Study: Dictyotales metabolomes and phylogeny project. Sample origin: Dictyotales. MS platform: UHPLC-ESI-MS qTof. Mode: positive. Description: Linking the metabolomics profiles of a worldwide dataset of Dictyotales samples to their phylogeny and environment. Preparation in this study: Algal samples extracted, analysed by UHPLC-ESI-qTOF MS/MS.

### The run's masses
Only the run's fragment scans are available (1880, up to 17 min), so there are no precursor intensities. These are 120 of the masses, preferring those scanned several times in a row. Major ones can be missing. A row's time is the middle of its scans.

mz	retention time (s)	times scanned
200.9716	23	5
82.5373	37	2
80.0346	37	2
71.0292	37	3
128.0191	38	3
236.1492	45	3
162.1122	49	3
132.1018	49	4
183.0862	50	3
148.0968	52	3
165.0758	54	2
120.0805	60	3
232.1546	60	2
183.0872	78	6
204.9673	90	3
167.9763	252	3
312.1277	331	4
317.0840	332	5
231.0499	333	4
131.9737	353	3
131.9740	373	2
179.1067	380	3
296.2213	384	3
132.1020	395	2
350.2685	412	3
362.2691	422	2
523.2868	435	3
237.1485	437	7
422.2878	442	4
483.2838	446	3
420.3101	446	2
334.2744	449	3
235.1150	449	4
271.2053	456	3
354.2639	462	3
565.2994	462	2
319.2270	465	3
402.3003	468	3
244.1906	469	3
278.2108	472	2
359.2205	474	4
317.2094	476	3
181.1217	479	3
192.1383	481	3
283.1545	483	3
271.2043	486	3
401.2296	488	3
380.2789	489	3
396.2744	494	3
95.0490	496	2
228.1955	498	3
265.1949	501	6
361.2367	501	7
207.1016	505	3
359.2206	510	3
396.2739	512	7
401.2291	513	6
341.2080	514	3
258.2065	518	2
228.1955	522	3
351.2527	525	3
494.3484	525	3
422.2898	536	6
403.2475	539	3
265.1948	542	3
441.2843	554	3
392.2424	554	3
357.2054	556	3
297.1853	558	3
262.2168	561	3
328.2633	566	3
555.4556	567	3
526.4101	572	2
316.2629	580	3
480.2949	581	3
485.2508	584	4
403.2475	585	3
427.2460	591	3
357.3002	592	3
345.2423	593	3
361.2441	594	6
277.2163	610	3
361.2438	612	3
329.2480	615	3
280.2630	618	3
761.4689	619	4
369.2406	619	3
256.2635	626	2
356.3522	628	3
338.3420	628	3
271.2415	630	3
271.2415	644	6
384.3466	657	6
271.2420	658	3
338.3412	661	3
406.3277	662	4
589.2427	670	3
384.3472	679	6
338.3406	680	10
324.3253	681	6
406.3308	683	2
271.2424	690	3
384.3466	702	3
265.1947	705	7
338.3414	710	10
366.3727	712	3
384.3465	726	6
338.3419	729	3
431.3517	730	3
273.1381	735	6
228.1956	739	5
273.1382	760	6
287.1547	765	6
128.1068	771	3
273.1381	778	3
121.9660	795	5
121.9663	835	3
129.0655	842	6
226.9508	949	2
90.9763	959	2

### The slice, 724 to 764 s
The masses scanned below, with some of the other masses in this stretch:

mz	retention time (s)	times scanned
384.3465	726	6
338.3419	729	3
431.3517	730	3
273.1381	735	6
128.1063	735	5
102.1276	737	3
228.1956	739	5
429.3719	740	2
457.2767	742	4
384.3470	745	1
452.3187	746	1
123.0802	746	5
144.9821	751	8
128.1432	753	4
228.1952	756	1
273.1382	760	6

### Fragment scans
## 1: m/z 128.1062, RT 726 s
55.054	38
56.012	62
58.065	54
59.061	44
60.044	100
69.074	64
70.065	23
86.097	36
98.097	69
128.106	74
[M+H]+ of C7H13NO; best candidate, uncertain: 1-acetylpiperidine, CC(=O)N1CCCCC1. Estimated probability 0.59.
Structure candidates for C7H13NO [M+H]+, most likely first: 1-acetylpiperidine, CC(=O)N1CCCCC1 (59%) | none of these (41%)
Peaks: 55.054 C4H7+ (C3H7NO lost) | 56.012 C2H2NO+ (C5H12 lost) | 58.065 C3H8N+ (C4H6O lost) | 60.044 C2H6NO+ (C5H8 lost) | 70.065 C4H8N+ (C3H6O lost) | 86.097 C5H12N+ (C2H2O lost) | 98.097 C6H12N+ (CH2O lost) | 128.106 C7H14NO+ precursor

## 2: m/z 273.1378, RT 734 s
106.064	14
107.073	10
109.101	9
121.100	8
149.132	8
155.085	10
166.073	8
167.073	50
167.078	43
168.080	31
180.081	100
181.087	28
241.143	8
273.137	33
Ion formula probably C19H17N2+. Estimated probability 0.66.
Peaks: 107.073 C7H9N+• | 155.085 C12H11+ | 167.073 C12H9N+• | 168.080 C12H10N+ | 180.081 C13H10N+ (C6H7N lost) | 273.137 C19H17N2+ precursor

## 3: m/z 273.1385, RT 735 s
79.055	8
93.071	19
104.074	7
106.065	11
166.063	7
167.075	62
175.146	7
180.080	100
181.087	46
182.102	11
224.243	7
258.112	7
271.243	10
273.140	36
Ion formula probably C19H17N2+. This scan alone may not settle the call.

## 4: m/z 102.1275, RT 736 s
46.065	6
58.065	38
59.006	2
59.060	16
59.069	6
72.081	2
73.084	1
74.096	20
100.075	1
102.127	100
[M+H]+ of C6H15N; best candidate, uncertain: Triethylamine, CCN(CC)CC. This spectrum alone may not be enough to confirm it. Estimated probability 0.51.
Structure candidates for C6H15N [M+H]+, most likely first: Triethylamine, CCN(CC)CC (51%) | none of these (49%)
Peaks: 46.065 C2H8N+ (C4H8 lost) | 58.065 C3H8N+ (C3H8 lost) | 72.081 C4H10N+ (C2H6 lost) | 74.096 C4H12N+ (C2H4 lost) | 102.127 C6H16N+ precursor

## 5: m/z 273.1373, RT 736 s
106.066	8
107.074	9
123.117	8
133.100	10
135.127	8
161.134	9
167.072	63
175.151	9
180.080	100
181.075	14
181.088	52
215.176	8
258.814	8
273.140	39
Ion formula probably C19H17N2+. Estimated probability 0.59.
Peaks: 106.066 C7H8N+ | 167.072 C12H9N+• | 180.080 C13H10N+ (C6H7N lost) | 181.075 C12H9N2+ (C7H8 lost) | 181.088 C13H11N+• | 273.140 C19H17N2+ precursor

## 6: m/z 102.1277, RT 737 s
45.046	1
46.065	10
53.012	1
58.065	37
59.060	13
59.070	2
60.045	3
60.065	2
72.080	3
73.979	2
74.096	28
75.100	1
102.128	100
Likely Triethylamine, CCN(CC)CC (C6H15N, [M+H]+). Estimated probability 0.82.
Structure candidates for C6H15N [M+H]+, most likely first: Triethylamine, CCN(CC)CC (82%) | none of these (18%)
Peaks: 46.065 C2H8N+ (C4H8 lost) | 58.065 C3H8N+ (C3H8 lost) | 72.080 C4H10N+ (C2H6 lost) | 74.096 C4H12N+ (C2H4 lost) | 102.128 C6H16N+ precursor

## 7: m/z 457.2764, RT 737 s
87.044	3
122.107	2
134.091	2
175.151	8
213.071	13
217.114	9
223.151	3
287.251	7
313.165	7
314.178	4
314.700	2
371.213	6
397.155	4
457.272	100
By mass alone: 87.044 C4H7O2+.

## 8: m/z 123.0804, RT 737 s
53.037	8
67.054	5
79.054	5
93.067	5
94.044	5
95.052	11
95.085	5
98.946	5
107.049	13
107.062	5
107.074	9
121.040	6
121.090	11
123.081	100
Ion formula probably C8H11O+.

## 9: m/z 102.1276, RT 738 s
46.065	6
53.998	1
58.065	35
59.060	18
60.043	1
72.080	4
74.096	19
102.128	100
Likely Triethylamine, CCN(CC)CC (C6H15N, [M+H]+). Estimated probability 0.82.
Structure candidates for C6H15N [M+H]+, most likely first: Triethylamine, CCN(CC)CC (82%) | none of these (18%)
Peaks: 46.065 C2H8N+ (C4H8 lost) | 58.065 C3H8N+ (C3H8 lost) | 72.080 C4H10N+ (C2H6 lost) | 74.096 C4H12N+ (C2H4 lost) | 102.128 C6H16N+ precursor

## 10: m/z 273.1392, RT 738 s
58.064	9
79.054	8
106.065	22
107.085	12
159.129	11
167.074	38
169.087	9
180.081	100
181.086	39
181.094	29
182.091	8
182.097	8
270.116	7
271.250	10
C19H17N2+; most likely C19H16N2 as [M+H]+. No structure assigned. This scan alone may not settle the call. Estimated probability 0.75.
Peaks: 58.064 C3H8N+ | 79.054 C6H7+ | 106.065 C7H8N+ | 107.085 C8H11+ | 167.074 C12H9N+• | 180.081 C13H10N+ (C6H7N lost)

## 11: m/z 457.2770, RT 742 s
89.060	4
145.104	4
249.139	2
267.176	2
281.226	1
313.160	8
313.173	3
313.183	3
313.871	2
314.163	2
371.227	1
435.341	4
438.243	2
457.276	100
Ion formula probably C22H42NaO8+. Another ion of the same compound would help confirm this.

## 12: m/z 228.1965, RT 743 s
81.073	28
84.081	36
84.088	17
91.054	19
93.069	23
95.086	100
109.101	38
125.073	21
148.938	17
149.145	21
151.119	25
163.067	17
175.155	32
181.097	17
Ion formula probably C13H26NO2+. Estimated probability 0.66.
Peaks: 91.054 C7H7+ | 93.069 C7H9+ | 95.086 C7H11+ | 109.101 C8H13+

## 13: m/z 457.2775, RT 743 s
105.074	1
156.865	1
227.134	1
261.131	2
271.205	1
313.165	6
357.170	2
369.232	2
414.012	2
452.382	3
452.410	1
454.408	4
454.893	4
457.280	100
Ion formula probably C22H42NaO8+. Another ion of the same compound would help confirm this.

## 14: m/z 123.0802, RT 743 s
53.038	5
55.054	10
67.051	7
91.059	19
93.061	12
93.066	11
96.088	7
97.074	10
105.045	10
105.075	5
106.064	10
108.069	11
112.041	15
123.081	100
Ion formula probably C8H11O+.

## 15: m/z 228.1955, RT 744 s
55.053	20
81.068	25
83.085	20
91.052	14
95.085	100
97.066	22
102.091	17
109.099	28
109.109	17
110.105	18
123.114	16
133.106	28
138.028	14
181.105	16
Ion formula probably C13H26NO2+. Estimated probability 0.88.
Peaks: 55.053 C4H7+ | 83.085 C6H11+ | 95.085 C7H11+ | 97.066 C6H9O+

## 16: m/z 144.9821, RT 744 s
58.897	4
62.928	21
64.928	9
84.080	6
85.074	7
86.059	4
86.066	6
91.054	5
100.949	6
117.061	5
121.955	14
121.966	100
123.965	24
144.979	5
Likely inorganic or metal-containing ion. Estimated probability 0.80.

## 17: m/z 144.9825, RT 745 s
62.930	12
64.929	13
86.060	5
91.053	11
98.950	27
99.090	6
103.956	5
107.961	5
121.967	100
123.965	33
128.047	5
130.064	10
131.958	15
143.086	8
Likely inorganic or metal-containing ion. Estimated probability 0.80.

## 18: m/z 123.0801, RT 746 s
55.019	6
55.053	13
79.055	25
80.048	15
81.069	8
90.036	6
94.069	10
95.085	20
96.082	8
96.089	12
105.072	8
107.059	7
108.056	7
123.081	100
Ion formula C8H11O+; adduct and structure open.

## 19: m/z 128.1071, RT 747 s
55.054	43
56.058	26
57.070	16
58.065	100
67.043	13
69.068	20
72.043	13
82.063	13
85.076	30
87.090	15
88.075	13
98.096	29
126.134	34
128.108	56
C7H14NO+; most likely C7H13NO as [M+H]+. No structure assigned. Estimated probability 0.79.
Peaks: 55.054 C4H7+ (C3H7NO lost) | 57.070 C4H9+ (C3H5NO lost) | 58.065 C3H8N+ (C4H6O lost) | 88.075 C4H10NO+ (C3H4 lost) | 98.096 C6H12N+ (CH2O lost) | 128.108 C7H14NO+ precursor

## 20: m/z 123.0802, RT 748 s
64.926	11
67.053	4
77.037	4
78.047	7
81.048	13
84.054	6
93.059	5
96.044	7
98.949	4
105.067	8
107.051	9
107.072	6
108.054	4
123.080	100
C8H11O+; most likely C8H10O as [M+H]+. No structure assigned.

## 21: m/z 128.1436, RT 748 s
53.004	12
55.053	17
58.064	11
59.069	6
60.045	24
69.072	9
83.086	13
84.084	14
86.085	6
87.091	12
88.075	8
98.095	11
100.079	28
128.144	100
C8H18N+; most likely C8H17N as [M+H]+. No structure assigned.

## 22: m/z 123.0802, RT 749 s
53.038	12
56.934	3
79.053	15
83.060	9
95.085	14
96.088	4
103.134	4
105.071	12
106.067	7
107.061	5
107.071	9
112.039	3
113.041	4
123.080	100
C8H11O+; most likely C8H10O as [M+H]+. No structure assigned.

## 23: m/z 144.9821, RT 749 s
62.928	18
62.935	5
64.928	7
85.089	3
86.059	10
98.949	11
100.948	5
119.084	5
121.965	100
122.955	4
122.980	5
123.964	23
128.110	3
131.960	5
Likely inorganic or metal-containing ion. Estimated probability 0.80.

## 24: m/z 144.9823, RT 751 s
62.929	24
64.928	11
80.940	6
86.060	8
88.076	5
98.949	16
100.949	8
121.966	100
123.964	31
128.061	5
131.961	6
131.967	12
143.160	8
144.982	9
Likely inorganic or metal-containing ion. Estimated probability 0.80.

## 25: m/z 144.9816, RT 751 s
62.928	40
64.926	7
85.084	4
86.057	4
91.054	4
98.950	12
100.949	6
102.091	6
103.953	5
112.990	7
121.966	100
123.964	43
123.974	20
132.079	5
Likely inorganic or metal-containing ion. Estimated probability 0.80.

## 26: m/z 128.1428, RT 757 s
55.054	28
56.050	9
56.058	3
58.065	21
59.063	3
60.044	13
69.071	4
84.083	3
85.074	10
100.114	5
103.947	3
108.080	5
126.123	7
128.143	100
C8H18N+; most likely C8H17N as [M+H]+. No structure assigned. This scan alone may not settle the call. Estimated probability 0.83.
Peaks: 55.054 C4H7+ (C4H11N lost) | 56.050 C3H6N+ (C5H12 lost) | 58.065 C3H8N+ (C5H10 lost) | 128.143 C8H18N+ precursor

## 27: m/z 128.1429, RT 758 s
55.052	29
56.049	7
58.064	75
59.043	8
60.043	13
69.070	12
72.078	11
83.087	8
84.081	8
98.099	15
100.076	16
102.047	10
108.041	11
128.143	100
Ion formula C8H18N+; adduct and structure open. This scan alone may not settle the call.

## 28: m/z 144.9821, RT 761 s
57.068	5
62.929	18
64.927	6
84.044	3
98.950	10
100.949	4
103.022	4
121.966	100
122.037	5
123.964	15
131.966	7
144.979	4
Likely inorganic or metal-containing ion. Estimated probability 0.80.

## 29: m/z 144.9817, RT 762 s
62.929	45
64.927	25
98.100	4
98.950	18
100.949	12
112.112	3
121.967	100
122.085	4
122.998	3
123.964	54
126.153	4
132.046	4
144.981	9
Likely inorganic or metal-containing ion. Estimated probability 0.80.

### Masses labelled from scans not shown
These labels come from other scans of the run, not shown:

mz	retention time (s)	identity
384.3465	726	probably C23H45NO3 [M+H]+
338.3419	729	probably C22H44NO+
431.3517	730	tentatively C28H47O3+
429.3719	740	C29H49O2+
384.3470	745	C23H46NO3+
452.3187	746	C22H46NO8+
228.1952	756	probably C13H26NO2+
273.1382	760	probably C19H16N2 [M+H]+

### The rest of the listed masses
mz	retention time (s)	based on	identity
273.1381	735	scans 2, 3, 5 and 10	probably C19H16N2 [M+H]+
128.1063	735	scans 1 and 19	tentatively 1-acetylpiperidine, C7H13NO [M+H]+
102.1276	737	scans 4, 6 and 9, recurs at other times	likely Triethylamine, C6H15N [M+H]+, usually a lab contaminant (perhaps background, or a peak's tail)
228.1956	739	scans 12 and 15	tentatively C13H26NO2+
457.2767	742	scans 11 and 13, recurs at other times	tentatively C22H42NaO8+ (perhaps background, or a peak's tail)
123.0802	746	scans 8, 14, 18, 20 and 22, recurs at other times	probably C8H10O [M+H]+ (perhaps background, or a peak's tail)
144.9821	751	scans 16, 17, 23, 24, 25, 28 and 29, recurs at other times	probably an inorganic or metal-containing ion (perhaps background, or a peak's tail)
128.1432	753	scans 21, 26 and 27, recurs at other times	probably C8H17N [M+H]+ (perhaps background, or a peak's tail)